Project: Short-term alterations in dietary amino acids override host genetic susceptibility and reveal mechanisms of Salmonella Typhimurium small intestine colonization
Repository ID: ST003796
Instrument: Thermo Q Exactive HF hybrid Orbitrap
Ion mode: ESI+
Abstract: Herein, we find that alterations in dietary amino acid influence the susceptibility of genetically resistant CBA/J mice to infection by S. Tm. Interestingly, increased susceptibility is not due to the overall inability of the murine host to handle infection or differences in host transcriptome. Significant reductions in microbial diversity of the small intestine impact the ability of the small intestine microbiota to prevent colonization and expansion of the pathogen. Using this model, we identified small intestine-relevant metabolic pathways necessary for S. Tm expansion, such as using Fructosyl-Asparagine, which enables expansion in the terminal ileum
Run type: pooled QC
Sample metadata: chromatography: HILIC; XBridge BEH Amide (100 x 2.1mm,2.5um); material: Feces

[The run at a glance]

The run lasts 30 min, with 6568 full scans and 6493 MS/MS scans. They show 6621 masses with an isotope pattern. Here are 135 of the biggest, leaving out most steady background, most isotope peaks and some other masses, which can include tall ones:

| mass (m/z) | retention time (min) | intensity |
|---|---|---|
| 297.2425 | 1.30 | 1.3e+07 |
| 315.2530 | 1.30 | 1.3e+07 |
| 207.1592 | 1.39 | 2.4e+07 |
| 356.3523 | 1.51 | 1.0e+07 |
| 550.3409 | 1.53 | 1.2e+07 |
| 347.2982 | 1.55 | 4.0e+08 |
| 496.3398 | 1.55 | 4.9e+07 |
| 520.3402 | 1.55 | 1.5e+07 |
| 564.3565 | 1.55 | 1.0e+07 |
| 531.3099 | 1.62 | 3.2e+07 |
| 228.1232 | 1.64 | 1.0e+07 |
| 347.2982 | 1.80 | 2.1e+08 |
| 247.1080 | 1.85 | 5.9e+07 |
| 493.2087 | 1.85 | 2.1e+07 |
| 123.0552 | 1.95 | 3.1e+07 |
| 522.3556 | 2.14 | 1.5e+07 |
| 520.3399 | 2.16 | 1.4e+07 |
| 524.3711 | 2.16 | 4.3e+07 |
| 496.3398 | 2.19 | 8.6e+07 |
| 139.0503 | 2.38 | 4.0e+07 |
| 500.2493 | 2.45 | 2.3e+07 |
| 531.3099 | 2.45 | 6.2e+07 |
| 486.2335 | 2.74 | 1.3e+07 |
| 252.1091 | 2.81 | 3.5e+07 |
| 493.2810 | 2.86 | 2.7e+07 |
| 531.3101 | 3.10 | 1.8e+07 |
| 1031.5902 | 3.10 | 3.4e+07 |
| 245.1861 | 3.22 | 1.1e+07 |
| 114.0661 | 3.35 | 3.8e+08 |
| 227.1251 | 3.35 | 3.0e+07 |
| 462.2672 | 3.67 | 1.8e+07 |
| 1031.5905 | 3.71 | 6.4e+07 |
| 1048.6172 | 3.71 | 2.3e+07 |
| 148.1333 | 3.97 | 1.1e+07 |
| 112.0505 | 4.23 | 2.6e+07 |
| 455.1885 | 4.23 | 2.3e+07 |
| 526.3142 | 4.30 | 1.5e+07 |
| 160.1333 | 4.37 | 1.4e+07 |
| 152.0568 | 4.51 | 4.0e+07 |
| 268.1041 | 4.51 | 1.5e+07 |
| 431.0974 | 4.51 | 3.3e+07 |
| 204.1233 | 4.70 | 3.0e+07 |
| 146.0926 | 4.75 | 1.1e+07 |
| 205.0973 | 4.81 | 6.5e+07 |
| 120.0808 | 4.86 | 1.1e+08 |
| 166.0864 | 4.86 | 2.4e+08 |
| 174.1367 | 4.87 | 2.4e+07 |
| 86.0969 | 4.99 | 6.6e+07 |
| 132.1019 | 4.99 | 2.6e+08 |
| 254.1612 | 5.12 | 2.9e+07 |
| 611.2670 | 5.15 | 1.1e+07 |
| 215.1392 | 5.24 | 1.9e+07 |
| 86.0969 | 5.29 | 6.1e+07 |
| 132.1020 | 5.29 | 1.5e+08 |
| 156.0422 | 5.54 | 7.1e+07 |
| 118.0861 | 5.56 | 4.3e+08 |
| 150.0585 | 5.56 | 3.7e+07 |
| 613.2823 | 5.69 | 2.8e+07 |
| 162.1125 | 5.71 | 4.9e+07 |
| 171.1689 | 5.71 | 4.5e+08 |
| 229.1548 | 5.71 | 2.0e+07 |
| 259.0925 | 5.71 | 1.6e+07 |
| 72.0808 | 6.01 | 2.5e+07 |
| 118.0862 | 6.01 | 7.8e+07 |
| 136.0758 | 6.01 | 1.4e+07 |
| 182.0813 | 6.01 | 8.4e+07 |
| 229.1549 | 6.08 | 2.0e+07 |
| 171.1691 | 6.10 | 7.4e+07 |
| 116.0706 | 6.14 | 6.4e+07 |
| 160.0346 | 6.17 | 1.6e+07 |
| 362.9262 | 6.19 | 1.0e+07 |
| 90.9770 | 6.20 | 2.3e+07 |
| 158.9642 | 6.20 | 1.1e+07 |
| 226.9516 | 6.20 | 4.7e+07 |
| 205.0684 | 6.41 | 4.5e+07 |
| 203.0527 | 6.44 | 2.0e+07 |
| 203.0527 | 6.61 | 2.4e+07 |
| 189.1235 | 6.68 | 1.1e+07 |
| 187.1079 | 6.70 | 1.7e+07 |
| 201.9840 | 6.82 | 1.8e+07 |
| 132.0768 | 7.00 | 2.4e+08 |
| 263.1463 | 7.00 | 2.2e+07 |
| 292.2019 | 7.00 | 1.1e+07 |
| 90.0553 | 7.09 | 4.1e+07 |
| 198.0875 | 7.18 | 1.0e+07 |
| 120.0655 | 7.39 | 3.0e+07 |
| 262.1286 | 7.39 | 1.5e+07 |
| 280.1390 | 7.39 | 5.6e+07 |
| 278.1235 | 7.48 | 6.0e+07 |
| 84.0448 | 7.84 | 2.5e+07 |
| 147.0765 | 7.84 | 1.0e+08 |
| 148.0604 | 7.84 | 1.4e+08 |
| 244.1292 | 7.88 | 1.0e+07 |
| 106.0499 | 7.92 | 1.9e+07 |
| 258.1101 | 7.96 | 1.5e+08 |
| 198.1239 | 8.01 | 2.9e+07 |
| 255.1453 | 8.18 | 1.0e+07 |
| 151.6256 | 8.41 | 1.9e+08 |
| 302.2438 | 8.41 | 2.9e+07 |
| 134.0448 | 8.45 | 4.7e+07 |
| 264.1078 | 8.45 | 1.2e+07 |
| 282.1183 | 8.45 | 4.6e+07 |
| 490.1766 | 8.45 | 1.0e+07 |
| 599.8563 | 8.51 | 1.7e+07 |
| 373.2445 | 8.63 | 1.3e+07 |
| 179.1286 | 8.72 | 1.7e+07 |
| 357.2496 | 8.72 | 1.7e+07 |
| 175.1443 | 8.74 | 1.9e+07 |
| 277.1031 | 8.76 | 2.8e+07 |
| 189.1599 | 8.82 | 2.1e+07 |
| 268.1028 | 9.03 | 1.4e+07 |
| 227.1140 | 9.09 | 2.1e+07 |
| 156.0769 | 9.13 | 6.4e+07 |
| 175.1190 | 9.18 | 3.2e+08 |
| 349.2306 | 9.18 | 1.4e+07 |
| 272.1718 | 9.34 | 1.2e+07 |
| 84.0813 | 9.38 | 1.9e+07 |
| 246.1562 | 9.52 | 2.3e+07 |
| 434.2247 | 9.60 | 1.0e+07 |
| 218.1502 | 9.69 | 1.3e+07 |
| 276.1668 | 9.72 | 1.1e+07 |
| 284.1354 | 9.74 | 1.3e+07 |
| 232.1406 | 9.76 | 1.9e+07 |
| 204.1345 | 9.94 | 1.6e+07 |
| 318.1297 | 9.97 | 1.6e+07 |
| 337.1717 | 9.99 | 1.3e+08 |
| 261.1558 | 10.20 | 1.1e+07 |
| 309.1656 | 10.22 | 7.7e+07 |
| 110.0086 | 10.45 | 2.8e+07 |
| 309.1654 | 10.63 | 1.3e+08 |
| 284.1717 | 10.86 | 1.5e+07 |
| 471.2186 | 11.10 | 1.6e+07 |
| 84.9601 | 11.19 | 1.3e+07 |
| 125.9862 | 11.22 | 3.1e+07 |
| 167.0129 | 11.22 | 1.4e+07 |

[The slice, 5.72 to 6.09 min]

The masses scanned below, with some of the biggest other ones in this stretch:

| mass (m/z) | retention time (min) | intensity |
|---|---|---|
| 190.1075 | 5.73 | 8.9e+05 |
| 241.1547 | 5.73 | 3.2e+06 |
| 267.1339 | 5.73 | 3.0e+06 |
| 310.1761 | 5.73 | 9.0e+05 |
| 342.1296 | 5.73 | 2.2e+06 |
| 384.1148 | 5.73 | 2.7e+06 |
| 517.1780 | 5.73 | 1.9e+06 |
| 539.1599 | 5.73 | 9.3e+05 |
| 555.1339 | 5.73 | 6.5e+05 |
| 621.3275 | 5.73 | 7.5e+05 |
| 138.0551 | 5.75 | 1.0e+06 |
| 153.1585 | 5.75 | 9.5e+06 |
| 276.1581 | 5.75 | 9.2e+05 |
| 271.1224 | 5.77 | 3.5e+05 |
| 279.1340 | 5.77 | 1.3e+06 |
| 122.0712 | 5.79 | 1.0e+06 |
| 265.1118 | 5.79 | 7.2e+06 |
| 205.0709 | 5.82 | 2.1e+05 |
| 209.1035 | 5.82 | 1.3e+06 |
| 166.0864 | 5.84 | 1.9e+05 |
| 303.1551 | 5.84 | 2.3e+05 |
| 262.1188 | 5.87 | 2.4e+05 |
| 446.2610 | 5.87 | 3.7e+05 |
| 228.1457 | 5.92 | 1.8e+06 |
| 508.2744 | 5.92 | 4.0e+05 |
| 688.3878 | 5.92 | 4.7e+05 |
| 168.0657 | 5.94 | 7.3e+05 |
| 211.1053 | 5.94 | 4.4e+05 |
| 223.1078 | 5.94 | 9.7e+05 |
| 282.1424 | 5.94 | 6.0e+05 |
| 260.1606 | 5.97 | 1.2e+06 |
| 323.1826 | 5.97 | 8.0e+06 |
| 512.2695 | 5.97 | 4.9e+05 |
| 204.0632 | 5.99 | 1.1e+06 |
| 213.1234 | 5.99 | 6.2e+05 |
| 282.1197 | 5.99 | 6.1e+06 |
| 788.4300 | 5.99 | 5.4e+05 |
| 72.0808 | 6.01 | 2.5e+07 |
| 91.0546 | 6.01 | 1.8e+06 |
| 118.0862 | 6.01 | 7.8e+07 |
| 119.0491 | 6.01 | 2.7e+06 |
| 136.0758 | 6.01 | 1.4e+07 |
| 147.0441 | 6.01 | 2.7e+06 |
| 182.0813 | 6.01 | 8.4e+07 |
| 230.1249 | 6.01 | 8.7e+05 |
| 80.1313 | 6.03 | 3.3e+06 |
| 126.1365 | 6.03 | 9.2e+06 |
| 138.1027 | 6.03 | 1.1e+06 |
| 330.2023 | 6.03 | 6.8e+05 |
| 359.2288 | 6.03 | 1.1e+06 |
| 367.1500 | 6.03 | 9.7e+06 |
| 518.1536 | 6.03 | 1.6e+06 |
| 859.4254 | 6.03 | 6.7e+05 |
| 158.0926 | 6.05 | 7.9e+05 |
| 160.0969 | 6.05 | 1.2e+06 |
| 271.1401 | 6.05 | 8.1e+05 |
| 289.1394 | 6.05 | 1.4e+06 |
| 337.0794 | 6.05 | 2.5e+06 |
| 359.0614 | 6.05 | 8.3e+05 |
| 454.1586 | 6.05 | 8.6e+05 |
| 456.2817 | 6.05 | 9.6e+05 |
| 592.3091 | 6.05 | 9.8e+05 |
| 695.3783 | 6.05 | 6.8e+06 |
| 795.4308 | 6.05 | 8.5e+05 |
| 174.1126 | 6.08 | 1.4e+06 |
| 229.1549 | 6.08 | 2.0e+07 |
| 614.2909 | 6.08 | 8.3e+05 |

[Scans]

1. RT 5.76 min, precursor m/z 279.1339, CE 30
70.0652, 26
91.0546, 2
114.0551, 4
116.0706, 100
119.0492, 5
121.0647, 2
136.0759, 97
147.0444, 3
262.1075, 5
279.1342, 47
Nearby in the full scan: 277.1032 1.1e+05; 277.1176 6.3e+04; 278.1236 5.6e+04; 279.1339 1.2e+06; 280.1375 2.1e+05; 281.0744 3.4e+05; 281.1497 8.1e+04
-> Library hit: tyrosyl-proline; C14H18N2O4; [M+H]+; NC(Cc1ccc(O)cc1)C(=O)N1CCCC1C(=O)O. Isomers are not excluded.
Fragment ions: 279.1342 = C14H19N2O4+ precursor; 262.1075 = C14H16NO4+ loss of NH3; 147.0444 = C9H7O2+; 136.0759 = C8H10NO+ tyrosine immonium; 121.0647 = C8H9O+; 119.0492 = C8H7O+; 116.0706 = C5H10NO2+; 114.0551 = C5H8NO2+; 91.0546 = C7H7+ benzyl/tropylium; 70.0652 = C4H8N+ pyrrolinium (proline/pyrrolidine immonium)

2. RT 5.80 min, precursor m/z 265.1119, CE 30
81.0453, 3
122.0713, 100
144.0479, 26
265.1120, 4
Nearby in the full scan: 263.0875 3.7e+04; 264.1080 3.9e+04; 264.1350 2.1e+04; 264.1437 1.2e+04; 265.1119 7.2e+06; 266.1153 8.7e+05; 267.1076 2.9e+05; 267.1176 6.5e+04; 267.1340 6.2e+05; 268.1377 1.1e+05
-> The ion is C12H17N4OS+. Estimated probability 1.00.
Fragment ions: 265.1120 = C12H17N4OS+ precursor; 144.0479 = C6H10NOS+; 122.0713 = C6H8N3+

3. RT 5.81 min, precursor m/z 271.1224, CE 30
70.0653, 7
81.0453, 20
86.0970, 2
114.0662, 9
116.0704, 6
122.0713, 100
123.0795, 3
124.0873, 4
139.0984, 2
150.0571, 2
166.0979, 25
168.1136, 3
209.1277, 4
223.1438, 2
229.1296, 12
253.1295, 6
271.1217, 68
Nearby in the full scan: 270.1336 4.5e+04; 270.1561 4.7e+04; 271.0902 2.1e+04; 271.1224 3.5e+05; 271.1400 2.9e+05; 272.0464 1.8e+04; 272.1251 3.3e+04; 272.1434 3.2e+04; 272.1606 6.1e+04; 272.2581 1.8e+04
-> Formula candidates: C11H19N4O2S+ 0.71. Top candidate: [M+H]+ of C11H18N4O2S. Assuming C11H19N4O2S+: assigned ions: 209.1277 C11H17N2O2+, 166.0979 C8H12N3O+, 124.0873 C6H10N3+, 122.0713 C6H8N3+, 116.0704 C5H10NO2+, 114.0662 C4H8N3O+, 81.0453 C4H5N2+, 70.0653 C4H8N+. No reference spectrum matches.

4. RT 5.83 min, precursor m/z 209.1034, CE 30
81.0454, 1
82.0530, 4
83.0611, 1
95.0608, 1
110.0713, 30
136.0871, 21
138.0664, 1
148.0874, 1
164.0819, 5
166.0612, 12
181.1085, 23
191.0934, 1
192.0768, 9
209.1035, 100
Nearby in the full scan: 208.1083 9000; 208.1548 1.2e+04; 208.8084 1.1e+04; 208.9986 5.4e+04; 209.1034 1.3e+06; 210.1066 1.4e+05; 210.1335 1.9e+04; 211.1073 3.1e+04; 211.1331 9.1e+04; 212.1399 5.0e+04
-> The ion is C9H13N4O2+. Estimated probability 1.00. Likely class: Carboxylic acids and derivatives.
Fragment ions: 209.1035 = C9H13N4O2+ precursor; 192.0768 = C9H10N3O2+ loss of NH3; 181.1085 = C8H13N4O+ loss of CO; 166.0612 = C7H8N3O2+ loss of C2H5N; 164.0819 = C8H10N3O+ loss of CH3NO; 138.0664 = C6H8N3O+ loss of C3H5NO; 136.0871 = C7H10N3+ loss of C2H3NO2; 110.0713 = C5H8N3+ loss of C4H5NO2

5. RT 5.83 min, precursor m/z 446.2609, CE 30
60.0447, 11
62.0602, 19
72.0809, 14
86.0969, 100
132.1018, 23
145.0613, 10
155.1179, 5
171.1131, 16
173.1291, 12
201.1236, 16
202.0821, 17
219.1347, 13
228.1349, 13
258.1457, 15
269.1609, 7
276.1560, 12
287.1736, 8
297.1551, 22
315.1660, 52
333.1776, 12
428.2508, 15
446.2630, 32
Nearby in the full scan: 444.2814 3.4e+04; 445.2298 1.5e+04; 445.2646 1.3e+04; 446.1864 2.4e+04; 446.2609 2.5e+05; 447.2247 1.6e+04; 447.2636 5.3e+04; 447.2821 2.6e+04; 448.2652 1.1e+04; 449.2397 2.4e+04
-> Ion formula probably C19H36N5O7+. Estimated probability 0.69.
Fragment ions: 446.2630 = C19H36N5O7+ precursor; 428.2508 = C19H34N5O6+ loss of H2O; 333.1776 = C13H25N4O6+; 315.1660 = C13H23N4O5+; 297.1551 = C13H21N4O4+; 276.1560 = C11H22N3O5+; 269.1609 = C12H21N4O3+; 258.1457 = C11H20N3O4+; 228.1349 = C10H18N3O3+; 219.1347 = C9H19N2O4+; 202.0821 = C7H12N3O4+; 201.1236 = C9H17N2O3+; 173.1291 = C8H17N2O2+; 171.1131 = C8H15N2O2+; 155.1179 = C8H15N2O+; 145.0613 = C5H9N2O3+; 132.1018 = C6H14NO2+; 86.0969 = C5H12N+; 72.0809 = C4H10N+; 62.0602 = C2H8NO+; 60.0447 = C2H6NO+

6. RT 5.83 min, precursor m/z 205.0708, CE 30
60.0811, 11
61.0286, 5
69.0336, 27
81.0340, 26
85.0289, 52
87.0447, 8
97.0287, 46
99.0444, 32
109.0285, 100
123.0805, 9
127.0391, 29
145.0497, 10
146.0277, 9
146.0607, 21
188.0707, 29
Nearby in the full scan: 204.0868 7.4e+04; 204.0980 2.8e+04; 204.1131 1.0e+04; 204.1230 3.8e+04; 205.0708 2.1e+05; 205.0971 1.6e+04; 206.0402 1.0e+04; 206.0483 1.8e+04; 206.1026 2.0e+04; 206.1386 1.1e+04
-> The ion is C8H13O6+. Estimated probability 1.00.
Fragment ions: 145.0497 = C6H9O4+ loss of C2H4O2; 127.0391 = C6H7O3+ loss of C2H6O3; 109.0285 = C6H5O2+; 99.0444 = C5H7O2+; 97.0287 = C5H5O2+; 87.0447 = C4H7O2+; 85.0289 = C4H5O2+; 81.0340 = C5H5O+; 69.0336 = C4H5O+; 61.0286 = C2H5O2+

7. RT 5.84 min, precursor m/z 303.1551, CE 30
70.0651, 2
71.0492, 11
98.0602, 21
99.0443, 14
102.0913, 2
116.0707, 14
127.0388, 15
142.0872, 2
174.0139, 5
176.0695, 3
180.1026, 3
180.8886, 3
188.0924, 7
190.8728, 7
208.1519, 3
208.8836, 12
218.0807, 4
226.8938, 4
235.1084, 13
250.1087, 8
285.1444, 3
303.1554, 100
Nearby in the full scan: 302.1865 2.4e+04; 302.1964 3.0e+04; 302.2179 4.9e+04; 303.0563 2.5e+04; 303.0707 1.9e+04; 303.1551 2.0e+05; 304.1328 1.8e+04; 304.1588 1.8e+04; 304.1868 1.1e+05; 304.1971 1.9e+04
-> [M+H]+ of C13H22N2O6; best candidate, uncertain: Mycosporine glutaminol, COC1=C(NC(CO)CCC(N)=O)CC(O)(CO)CC1=O. Estimated probability 0.58. Likely class: Carboxylic acids and derivatives.
Structure candidates for C13H22N2O6 [M+H]+, most likely first: Mycosporine glutaminol, COC1=C(NC(CO)CCC(N)=O)CC(O)(CO)CC1=O, p=0.58; Mycosporine-ornithine, COC1=C(NCCCC(N)C(=O)O)CC(O)(CO)CC1=O, p=0.07; other, p=0.35
Fragment ions: 303.1554 = C13H23N2O6+ precursor; 285.1444 = C13H21N2O5+ loss of H2O; 235.1084 = C12H15N2O3+; 218.0807 = C12H12NO3+; 188.0924 = C8H14NO4+; 180.1026 = C10H14NO2+; 142.0872 = C7H12NO2+; 127.0388 = C6H7O3+; 116.0707 = C5H10NO2+; 102.0913 = C5H12NO+; 99.0443 = C5H7O2+; 98.0602 = C5H8NO+; 71.0492 = C4H7O+; 70.0651 = C4H8N+

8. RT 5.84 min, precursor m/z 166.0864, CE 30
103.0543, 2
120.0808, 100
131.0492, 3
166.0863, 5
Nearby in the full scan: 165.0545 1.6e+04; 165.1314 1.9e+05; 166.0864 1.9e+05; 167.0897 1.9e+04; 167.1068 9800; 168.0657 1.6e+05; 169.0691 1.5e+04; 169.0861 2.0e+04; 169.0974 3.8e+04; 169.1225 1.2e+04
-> [M+H]+ of C9H11NO2: Phenylalanine, NC(Cc1ccccc1)C(=O)O. Estimated probability 0.93. Likely class: Carboxylic acids and derivatives.
Structure candidates for C9H11NO2 [M+H]+, most likely first: Phenylalanine, NC(Cc1ccccc1)C(=O)O, p=0.93; other, p=0.07
Fragment ions: 166.0863 = C9H12NO2+ precursor; 120.0808 = C8H10N+ phenylalanine immonium

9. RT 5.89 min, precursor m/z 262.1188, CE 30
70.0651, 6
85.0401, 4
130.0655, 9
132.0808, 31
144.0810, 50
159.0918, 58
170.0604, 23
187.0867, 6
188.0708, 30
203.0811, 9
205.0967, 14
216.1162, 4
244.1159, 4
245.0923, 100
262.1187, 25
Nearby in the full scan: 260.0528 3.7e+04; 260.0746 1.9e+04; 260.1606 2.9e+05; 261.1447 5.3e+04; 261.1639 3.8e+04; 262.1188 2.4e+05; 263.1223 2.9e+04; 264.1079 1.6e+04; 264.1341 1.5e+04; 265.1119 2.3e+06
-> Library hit: Trp-gly; C13H15N3O3; [M+H]+; NC(Cc1c[nH]c2ccccc12)C(=O)NCC(=O)O. No standard was run, so an isomer is possible. (Organic acids and derivatives / Carboxylic acids and derivatives).
Fragment ions: 262.1187 = C13H16N3O3+ precursor; 245.0923 = C13H13N2O3+ loss of NH3; 203.0811 = C11H11N2O2+ loss of C2H5NO; 170.0604 = C11H8NO+ loss of C2H8N2O2; 159.0918 = C10H11N2+ tryptophan immonium; 144.0810 = C10H10N+; 132.0808 = C9H10N+; 130.0655 = C9H8N+ indolylmethyl (quinolinium)

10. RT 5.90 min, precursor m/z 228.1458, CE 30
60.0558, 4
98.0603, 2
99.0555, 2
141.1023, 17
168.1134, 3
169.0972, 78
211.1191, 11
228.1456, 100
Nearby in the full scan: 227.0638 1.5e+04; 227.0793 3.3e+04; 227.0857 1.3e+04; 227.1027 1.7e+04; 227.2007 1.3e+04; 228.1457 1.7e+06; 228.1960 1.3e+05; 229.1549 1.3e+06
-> Ion C9H18N5O2+, likely [M+H]+ of C9H17N5O2; structure open. Estimated probability 0.99. Likely class: Carboxylic acids and derivatives.
Structure candidates for C9H17N5O2 [M+H]+, most likely first: CC1NC(=O)C(CCCNC(=N)N)NC1=O (in silico), p=0.15; CCN1C(=O)NC(=O)C1CCCN=C(N)N, p=0.03; other, p=0.82
Fragment ions: 228.1456 = C9H18N5O2+ precursor; 211.1191 = C9H15N4O2+ loss of NH3; 169.0972 = C8H13N2O2+ loss of CH5N3; 141.1023 = C7H13N2O+ loss of C2H5N3O

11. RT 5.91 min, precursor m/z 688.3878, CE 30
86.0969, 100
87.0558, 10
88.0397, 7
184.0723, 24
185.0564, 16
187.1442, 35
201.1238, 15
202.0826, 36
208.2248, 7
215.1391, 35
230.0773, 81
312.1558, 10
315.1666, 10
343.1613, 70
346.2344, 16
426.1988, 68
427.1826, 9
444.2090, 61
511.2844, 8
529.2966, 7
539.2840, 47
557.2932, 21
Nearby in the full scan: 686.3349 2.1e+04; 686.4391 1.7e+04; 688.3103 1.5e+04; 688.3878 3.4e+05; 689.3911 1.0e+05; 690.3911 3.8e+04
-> Ion C30H54N7O11+, likely [M+H]+ of C30H53N7O11; structure open. Estimated probability 0.94. Likely class: Carboxylic acids and derivatives.
Fragment ions: 557.2932 = C24H41N6O9+; 444.2090 = C18H30N5O8+; 427.1826 = C18H27N4O8+; 426.1988 = C18H28N5O7+; 343.1613 = C14H23N4O6+; 315.1666 = C13H23N4O5+; 312.1558 = C14H22N3O5+; 230.0773 = C8H12N3O5+; 215.1391 = C10H19N2O3+; 202.0826 = C7H12N3O4+; 201.1238 = C9H17N2O3+; 187.1442 = C9H19N2O2+; 88.0397 = C3H6NO2+; 87.0558 = C3H7N2O+; 86.0969 = C5H12N+

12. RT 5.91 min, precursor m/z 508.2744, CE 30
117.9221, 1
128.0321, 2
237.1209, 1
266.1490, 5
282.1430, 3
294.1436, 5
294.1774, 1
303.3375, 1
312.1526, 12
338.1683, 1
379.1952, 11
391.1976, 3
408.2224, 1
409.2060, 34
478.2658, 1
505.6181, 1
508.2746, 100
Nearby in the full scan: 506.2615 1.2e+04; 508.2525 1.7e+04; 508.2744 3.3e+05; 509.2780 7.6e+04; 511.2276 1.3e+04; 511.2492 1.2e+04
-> Ion C22H39N5NaO7+, likely [M+Na]+ of C22H39N5O7; structure open. Estimated probability 0.99. Likely class: Polypeptides.
Structure candidates for C22H39N5O7 [M+Na]+, most likely first: CCC(C)C(N)C(=O)NC(C)C(=O)NC(CO)C(=O)N1CCCC1C(=O)NC(C(=O)O)C(C)C (in silico), p=0.05; CC(C)CC(N)C(=O)NC(C)C(=O)NC(CO)C(=O)N1CCCC1C(=O)NC(C(=O)O)C(C)C (in silico), p=0.05; other, p=0.90
Fragment ions: 508.2746 = C22H39N5NaO7+ precursor; 409.2060 = C17H30N4NaO6+ loss of C5H9NO; 391.1976 = C19H27N4O5+; 379.1952 = C16H28N4NaO5+; 282.1430 = C11H21N3NaO4+; 237.1209 = C10H18N2NaO3+; 128.0321 = C3H7NNaO3+

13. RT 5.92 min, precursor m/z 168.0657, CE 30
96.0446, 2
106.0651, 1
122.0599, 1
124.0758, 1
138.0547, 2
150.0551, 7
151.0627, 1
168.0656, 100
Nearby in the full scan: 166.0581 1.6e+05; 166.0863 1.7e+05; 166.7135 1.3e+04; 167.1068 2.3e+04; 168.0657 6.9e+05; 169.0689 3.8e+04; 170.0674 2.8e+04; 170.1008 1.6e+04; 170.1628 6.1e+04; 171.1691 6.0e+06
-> Ion C8H10NO3+, likely [M+H]+ of C8H9NO3; structure open. Estimated probability 0.94. Likely class: Pyridines and derivatives.
Structure candidates for C8H9NO3 [M+H]+, most likely first: Pyridoxal, Cc1ncc(CO)c(C=O)c1O, p=0.14; other, p=0.86
Fragment ions: 168.0656 = C8H10NO3+ precursor; 150.0551 = C8H8NO2+ loss of H2O; 138.0547 = C7H8NO2+ loss of CH2O; 124.0758 = C7H10NO+ loss of CO2; 122.0599 = C7H8NO+ loss of CH2O2; 106.0651 = C7H8N+ loss of CH2O3; 96.0446 = C5H6NO+ loss of C3H4O2

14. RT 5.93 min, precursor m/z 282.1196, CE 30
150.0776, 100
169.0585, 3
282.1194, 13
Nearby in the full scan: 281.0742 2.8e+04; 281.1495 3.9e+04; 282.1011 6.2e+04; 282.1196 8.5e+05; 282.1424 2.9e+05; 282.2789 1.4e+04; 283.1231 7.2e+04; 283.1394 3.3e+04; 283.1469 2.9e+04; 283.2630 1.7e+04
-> Ion formula probably C11H16N5O4+. Estimated probability 0.77.
Fragment ions: 282.1194 = C11H16N5O4+ precursor; 150.0776 = C6H8N5+

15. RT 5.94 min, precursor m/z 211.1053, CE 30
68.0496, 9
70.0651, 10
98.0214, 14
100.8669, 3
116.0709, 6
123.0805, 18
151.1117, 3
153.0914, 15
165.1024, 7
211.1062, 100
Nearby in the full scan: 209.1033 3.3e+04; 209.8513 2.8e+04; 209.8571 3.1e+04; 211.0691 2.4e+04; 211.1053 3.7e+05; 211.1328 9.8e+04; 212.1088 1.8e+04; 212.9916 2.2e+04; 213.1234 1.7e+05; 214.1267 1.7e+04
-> Ion C8H16N2NaO3+, likely [M+Na]+ of C8H16N2O3; structure open. Estimated probability 0.91. Likely class: Carboxylic acids and derivatives. Another ion of the same compound would help confirm this.
Fragment ions: 211.1062 = C8H16N2NaO3+ precursor; 123.0805 = C8H11O+; 116.0709 = C5H10NO2+ loss of C3H6NNaO; 98.0214 = C2H5NNaO2+; 70.0651 = C4H8N+; 68.0496 = C4H6N+

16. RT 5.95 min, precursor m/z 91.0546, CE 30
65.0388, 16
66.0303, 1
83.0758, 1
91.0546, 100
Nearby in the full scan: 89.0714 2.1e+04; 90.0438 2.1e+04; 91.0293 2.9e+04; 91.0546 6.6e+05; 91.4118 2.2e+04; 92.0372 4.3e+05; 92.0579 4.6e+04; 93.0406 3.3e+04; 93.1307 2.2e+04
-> The ion is C7H7+. May be an in-source fragment. Estimated probability 0.94.
Fragment ions: 91.0546 = C7H7+ precursor; 65.0388 = C5H5+ loss of C2H2

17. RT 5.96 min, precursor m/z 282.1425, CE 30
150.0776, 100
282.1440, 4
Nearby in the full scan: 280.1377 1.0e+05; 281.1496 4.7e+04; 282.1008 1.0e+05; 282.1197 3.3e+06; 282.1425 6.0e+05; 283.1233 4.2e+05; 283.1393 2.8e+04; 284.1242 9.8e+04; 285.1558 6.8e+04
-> The ion is C11H21N3NaO4+. Another ion of the same compound would help confirm this. The spectrum may be mixed.

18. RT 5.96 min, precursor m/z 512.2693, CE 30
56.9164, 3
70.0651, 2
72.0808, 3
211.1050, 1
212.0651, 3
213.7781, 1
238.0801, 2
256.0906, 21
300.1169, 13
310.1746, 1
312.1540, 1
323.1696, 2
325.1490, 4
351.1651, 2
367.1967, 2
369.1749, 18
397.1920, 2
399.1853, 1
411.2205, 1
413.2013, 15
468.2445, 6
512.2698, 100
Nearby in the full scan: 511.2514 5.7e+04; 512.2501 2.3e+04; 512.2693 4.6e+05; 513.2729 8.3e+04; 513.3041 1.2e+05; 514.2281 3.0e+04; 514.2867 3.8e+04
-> Fragments with one fitting formula: 72.0808 C4H10N+, 70.0651 C4H8N+. No confident formula. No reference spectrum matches.

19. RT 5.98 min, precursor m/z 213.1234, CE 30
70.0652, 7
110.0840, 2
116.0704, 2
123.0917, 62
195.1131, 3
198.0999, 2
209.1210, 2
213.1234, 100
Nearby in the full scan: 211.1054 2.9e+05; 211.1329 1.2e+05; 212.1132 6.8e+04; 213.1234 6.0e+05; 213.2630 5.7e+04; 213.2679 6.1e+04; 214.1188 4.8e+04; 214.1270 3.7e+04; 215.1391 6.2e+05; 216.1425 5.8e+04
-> The ion is C10H17N2O3+. Estimated probability 0.96.
Fragment ions: 213.1234 = C10H17N2O3+ precursor; 195.1131 = C10H15N2O2+ loss of H2O; 123.0917 = C7H11N2+ loss of C3H6O3; 70.0652 = C4H8N+

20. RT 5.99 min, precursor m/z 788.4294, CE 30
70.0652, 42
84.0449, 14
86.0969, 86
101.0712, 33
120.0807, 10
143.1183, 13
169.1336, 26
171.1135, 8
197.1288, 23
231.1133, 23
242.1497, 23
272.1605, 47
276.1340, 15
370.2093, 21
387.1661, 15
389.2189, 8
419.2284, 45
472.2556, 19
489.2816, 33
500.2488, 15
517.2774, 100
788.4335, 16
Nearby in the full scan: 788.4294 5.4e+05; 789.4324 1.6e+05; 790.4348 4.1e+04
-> Ion C37H58N9O10+, likely [M+H]+ of C37H57N9O10; structure open. Estimated probability 0.79. Likely class: Polypeptides.
Fragment ions: 788.4335 = C37H58N9O10+ precursor; 500.2488 = C24H38NO10+; 276.1340 = C14H18N3O3+; 272.1605 = C12H22N3O4+; 242.1497 = C11H20N3O3+; 231.1133 = C13H15N2O2+; 197.1288 = C10H17N2O2+; 171.1135 = C8H15N2O2+; 169.1336 = C9H17N2O+; 143.1183 = C7H15N2O+; 120.0807 = C8H10N+; 101.0712 = C4H9N2O+; 86.0969 = C5H12N+; 84.0449 = C4H6NO+; 70.0652 = C4H8N+

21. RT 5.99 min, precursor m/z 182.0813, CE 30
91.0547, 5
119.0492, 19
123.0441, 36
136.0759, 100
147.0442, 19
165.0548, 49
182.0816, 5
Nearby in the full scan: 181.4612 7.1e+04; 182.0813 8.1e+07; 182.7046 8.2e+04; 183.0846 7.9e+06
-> Tyrosine, C9H11NO3, [M+H]+, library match (level 2). SMILES NC(Cc1ccc(O)cc1)C(=O)O No standard was run, so an isomer is possible.
Fragment ions: 182.0816 = C9H12NO3+ precursor; 165.0548 = C9H9O3+ loss of NH3; 147.0442 = C9H7O2+ loss of H2O + NH3; 136.0759 = C8H10NO+ loss of CH2O2; 123.0441 = C7H7O2+ loss of C2H5NO; 119.0492 = C8H7O+ loss of CH5NO2; 91.0547 = C7H7+ loss of C2H5NO3

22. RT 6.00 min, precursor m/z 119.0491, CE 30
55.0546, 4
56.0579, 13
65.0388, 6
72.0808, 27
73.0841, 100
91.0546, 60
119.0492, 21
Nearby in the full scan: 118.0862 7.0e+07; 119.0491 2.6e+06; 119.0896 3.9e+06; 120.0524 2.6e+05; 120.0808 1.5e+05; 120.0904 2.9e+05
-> Comes out with scan 21, whose fragments include this mass, so it may be a piece formed before the scan. Going by this scan only: The ion is C8H7O+. Some main peaks are unassigned, so the spectrum may be mixed. The spectrum may be mixed.

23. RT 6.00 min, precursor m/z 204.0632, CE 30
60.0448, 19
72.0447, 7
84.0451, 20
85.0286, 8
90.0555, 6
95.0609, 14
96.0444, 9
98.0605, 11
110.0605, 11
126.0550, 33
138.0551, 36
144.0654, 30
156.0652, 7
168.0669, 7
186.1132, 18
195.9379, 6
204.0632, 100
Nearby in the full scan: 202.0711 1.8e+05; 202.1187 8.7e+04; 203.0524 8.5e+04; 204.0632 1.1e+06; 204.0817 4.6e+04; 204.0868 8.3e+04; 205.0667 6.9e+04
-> Comes out with scan 21, and the two masses fit one molecule, C9H11NO3, as [M+H]+ there and [M+Na]+ here. The ion is then C9H11NNaO3+.
Fragment ions: 204.0632 = C9H11NNaO3+ precursor; 156.0652 = C7H10NO3+ loss of C2HNa; 144.0654 = C6H10NO3+ loss of C3HNa; 138.0551 = C7H8NO2+ loss of C2H3NaO; 126.0550 = C6H8NO2+ loss of C3H3NaO; 110.0605 = C6H8NO+ loss of C3H3NaO2; 98.0605 = C5H8NO+; 96.0444 = C5H6NO+; 90.0555 = C3H8NO2+; 85.0286 = C4H5O2+; 84.0451 = C4H6NO+; 72.0447 = C3H6NO+; 60.0448 = C2H6NO+

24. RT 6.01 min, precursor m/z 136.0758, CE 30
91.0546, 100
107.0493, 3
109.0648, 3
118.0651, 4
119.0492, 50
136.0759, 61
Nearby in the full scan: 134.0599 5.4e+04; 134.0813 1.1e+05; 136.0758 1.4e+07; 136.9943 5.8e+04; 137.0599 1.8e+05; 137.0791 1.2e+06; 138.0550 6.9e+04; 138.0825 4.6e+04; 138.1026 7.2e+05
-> Appears at about the same time as scan 21, whose fragments include this mass, so it may be a piece broken off in the ion source. Without that clue: The ion is C8H10NO+. May be an in-source fragment. Estimated probability 1.00.
Fragment ions: 136.0759 = C8H10NO+ precursor; 119.0492 = C8H7O+ loss of NH3; 118.0651 = C8H8N+ loss of H2O; 91.0546 = C7H7+ loss of CH3NO

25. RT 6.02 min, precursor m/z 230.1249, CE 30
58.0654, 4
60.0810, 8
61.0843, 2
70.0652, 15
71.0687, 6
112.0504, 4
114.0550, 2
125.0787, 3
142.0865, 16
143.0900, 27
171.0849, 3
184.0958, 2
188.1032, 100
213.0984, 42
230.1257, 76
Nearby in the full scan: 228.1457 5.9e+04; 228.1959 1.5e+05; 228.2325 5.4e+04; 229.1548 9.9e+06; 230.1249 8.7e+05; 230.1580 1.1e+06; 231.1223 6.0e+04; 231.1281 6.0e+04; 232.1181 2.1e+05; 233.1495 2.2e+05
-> The ion is C8H16N5O3+. Estimated probability 0.95.
Fragment ions: 230.1257 = C8H16N5O3+ precursor; 213.0984 = C8H13N4O3+ loss of NH3; 188.1032 = C7H14N3O3+ loss of CH2N2; 112.0504 = C4H6N3O+; 70.0652 = C4H8N+; 60.0810 = C3H10N+; 58.0654 = C3H8N+

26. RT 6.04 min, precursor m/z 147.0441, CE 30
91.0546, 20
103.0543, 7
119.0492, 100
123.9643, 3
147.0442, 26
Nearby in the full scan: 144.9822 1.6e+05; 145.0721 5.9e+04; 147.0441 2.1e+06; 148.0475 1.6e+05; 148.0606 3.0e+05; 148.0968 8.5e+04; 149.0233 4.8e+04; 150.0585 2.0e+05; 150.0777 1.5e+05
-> Elutes with scan 21, whose fragments include this mass, so it may be a piece formed before the scan. From this scan alone: The ion is C9H7O2+. May be an in-source fragment. Estimated probability 1.00.
Fragment ions: 147.0442 = C9H7O2+ precursor; 119.0492 = C8H7O+ loss of CO; 103.0543 = C8H7+ loss of CO2; 91.0546 = C7H7+ loss of C2O2

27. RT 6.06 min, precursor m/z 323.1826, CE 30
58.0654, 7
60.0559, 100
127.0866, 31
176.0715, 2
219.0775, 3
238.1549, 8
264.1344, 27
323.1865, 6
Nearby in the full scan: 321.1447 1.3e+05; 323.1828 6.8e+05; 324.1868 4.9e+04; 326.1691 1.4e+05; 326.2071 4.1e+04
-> Ion formula probably C14H23N6O3+. Estimated probability 0.58.
Fragment ions: 323.1865 = C14H23N6O3+ precursor; 264.1344 = C13H18N3O3+ loss of CH5N3; 238.1549 = C12H20N3O2+ loss of C2H3N3O; 127.0866 = C6H11N2O+; 58.0654 = C3H8N+

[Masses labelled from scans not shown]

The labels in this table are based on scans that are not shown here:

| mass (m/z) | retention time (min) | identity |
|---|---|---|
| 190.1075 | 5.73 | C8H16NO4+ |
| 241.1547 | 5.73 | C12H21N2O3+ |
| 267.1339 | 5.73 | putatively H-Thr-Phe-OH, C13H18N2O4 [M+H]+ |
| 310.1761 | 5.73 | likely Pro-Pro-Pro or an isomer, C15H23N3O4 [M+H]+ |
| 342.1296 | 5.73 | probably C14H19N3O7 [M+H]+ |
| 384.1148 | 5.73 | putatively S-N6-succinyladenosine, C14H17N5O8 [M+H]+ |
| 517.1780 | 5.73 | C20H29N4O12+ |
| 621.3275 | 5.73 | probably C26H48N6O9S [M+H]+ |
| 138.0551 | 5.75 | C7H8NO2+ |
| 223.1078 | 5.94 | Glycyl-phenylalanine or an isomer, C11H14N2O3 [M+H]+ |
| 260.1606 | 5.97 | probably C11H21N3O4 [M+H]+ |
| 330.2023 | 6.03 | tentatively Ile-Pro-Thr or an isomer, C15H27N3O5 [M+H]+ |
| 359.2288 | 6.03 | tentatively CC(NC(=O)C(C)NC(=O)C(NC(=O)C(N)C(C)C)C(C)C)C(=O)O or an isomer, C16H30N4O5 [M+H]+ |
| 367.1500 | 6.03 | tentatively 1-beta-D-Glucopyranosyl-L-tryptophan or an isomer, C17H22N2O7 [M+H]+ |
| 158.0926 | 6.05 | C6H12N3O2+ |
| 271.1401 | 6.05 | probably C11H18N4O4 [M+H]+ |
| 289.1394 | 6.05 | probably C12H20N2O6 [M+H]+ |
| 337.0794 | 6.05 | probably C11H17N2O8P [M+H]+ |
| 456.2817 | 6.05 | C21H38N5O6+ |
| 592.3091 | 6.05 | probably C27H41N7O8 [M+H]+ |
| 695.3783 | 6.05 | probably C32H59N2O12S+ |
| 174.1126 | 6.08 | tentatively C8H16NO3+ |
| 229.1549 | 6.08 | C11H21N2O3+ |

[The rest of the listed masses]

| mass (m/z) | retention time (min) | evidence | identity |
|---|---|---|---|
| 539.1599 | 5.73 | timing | probably [M+Na]+ of the molecule that gives 517.1780 (C20H28N4O12) |
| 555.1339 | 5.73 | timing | probably [M+K]+ of the molecule that gives 517.1780 (C20H28N4O12) |
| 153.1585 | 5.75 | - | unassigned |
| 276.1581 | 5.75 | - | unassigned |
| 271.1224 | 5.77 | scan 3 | unassigned |
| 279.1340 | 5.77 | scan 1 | putatively tyrosyl-proline, C14H18N2O4 [M+H]+ |
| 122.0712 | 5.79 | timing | probably an in-source fragment of the molecule that gives 265.1118 (C12H17N4OS+) |
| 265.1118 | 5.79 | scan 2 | C12H17N4OS+ |
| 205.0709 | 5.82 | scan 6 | C8H13O6+ |
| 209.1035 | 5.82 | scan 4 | C9H13N4O2+ |
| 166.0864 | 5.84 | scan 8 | Phenylalanine, C9H11NO2 [M+H]+ |
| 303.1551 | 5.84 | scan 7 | tentatively Mycosporine glutaminol, C13H22N2O6 [M+H]+ |
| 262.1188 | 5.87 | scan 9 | putatively Trp-gly, C13H15N3O3 [M+H]+ |
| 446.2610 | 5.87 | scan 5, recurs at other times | tentatively C19H36N5O7+ (perhaps background, or a peak's tail) |
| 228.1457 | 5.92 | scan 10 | probably C9H17N5O2 [M+H]+ |
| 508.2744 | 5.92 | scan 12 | probably C22H39N5O7 [M+Na]+ |
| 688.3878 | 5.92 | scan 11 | probably C30H53N7O11 [M+H]+ |
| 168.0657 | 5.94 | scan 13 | probably C8H9NO3 [M+H]+ |
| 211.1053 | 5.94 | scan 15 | probably C8H16N2O3 [M+Na]+ |
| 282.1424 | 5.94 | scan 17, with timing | probably [M+Na]+ of the molecule that gives 260.1606 (C11H21N3O4) |
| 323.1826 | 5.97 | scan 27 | tentatively C14H23N6O3+ |
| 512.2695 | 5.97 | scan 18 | unassigned |
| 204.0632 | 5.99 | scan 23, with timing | probably [M+Na]+ of the molecule that gives 182.0813 (putatively Tyrosine) |
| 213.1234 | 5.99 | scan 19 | C10H17N2O3+ |
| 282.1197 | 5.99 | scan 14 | tentatively C11H16N5O4+ |
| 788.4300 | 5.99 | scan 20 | probably C37H57N9O10 [M+H]+ |
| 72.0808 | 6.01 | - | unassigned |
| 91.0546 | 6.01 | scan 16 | probably C7H7+ |
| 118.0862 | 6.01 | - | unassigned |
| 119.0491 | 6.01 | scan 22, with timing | C8H7O+, probably an in-source fragment of the molecule that gives 182.0813 (putatively Tyrosine) |
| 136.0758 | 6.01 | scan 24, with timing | C8H10NO+, probably an in-source fragment of the molecule that gives 182.0813 (putatively Tyrosine) |
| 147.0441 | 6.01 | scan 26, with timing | C9H7O2+, probably an in-source fragment of the molecule that gives 182.0813 (putatively Tyrosine) |
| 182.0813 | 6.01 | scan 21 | putatively Tyrosine, C9H11NO3 [M+H]+ |
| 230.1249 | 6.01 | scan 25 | C8H16N5O3+ |
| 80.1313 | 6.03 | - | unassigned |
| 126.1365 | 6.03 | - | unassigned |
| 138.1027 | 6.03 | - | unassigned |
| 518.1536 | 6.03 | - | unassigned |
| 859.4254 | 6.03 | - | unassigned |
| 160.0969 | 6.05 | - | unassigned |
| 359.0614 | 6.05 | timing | probably [M+Na]+ of the molecule that gives 337.0794 (C11H17N2O8P) |
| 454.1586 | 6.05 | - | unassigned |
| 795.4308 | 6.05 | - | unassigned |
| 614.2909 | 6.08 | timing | probably [M+Na]+ of the molecule that gives 592.3091 (C27H41N7O8) |

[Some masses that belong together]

- At 5.73 min, 3 masses probably come from one molecule, C20H28N4O12: 517.1780 [M+H]+, 539.1599 [M+Na]+ and 555.1339 [M+K]+.
- At 5.97 min, 2 masses probably come from one molecule, C11H21N3O4: 260.1606 [M+H]+ and 282.1424 [M+Na]+.
- At 6.01 min, 5 masses probably come from one molecule, putatively Tyrosine (C9H11NO3): 182.0813 [M+H]+, 204.0632 [M+Na]+, 119.0491 fragment, 136.0758 fragment and 147.0441 fragment.
- At 6.05 min, 2 masses probably come from one molecule, C11H17N2O8P: 337.0794 [M+H]+ and 359.0614 [M+Na]+.
- At 6.05 min, 2 masses probably come from one molecule, C27H41N7O8: 592.3091 [M+H]+ and 614.2909 [M+Na]+.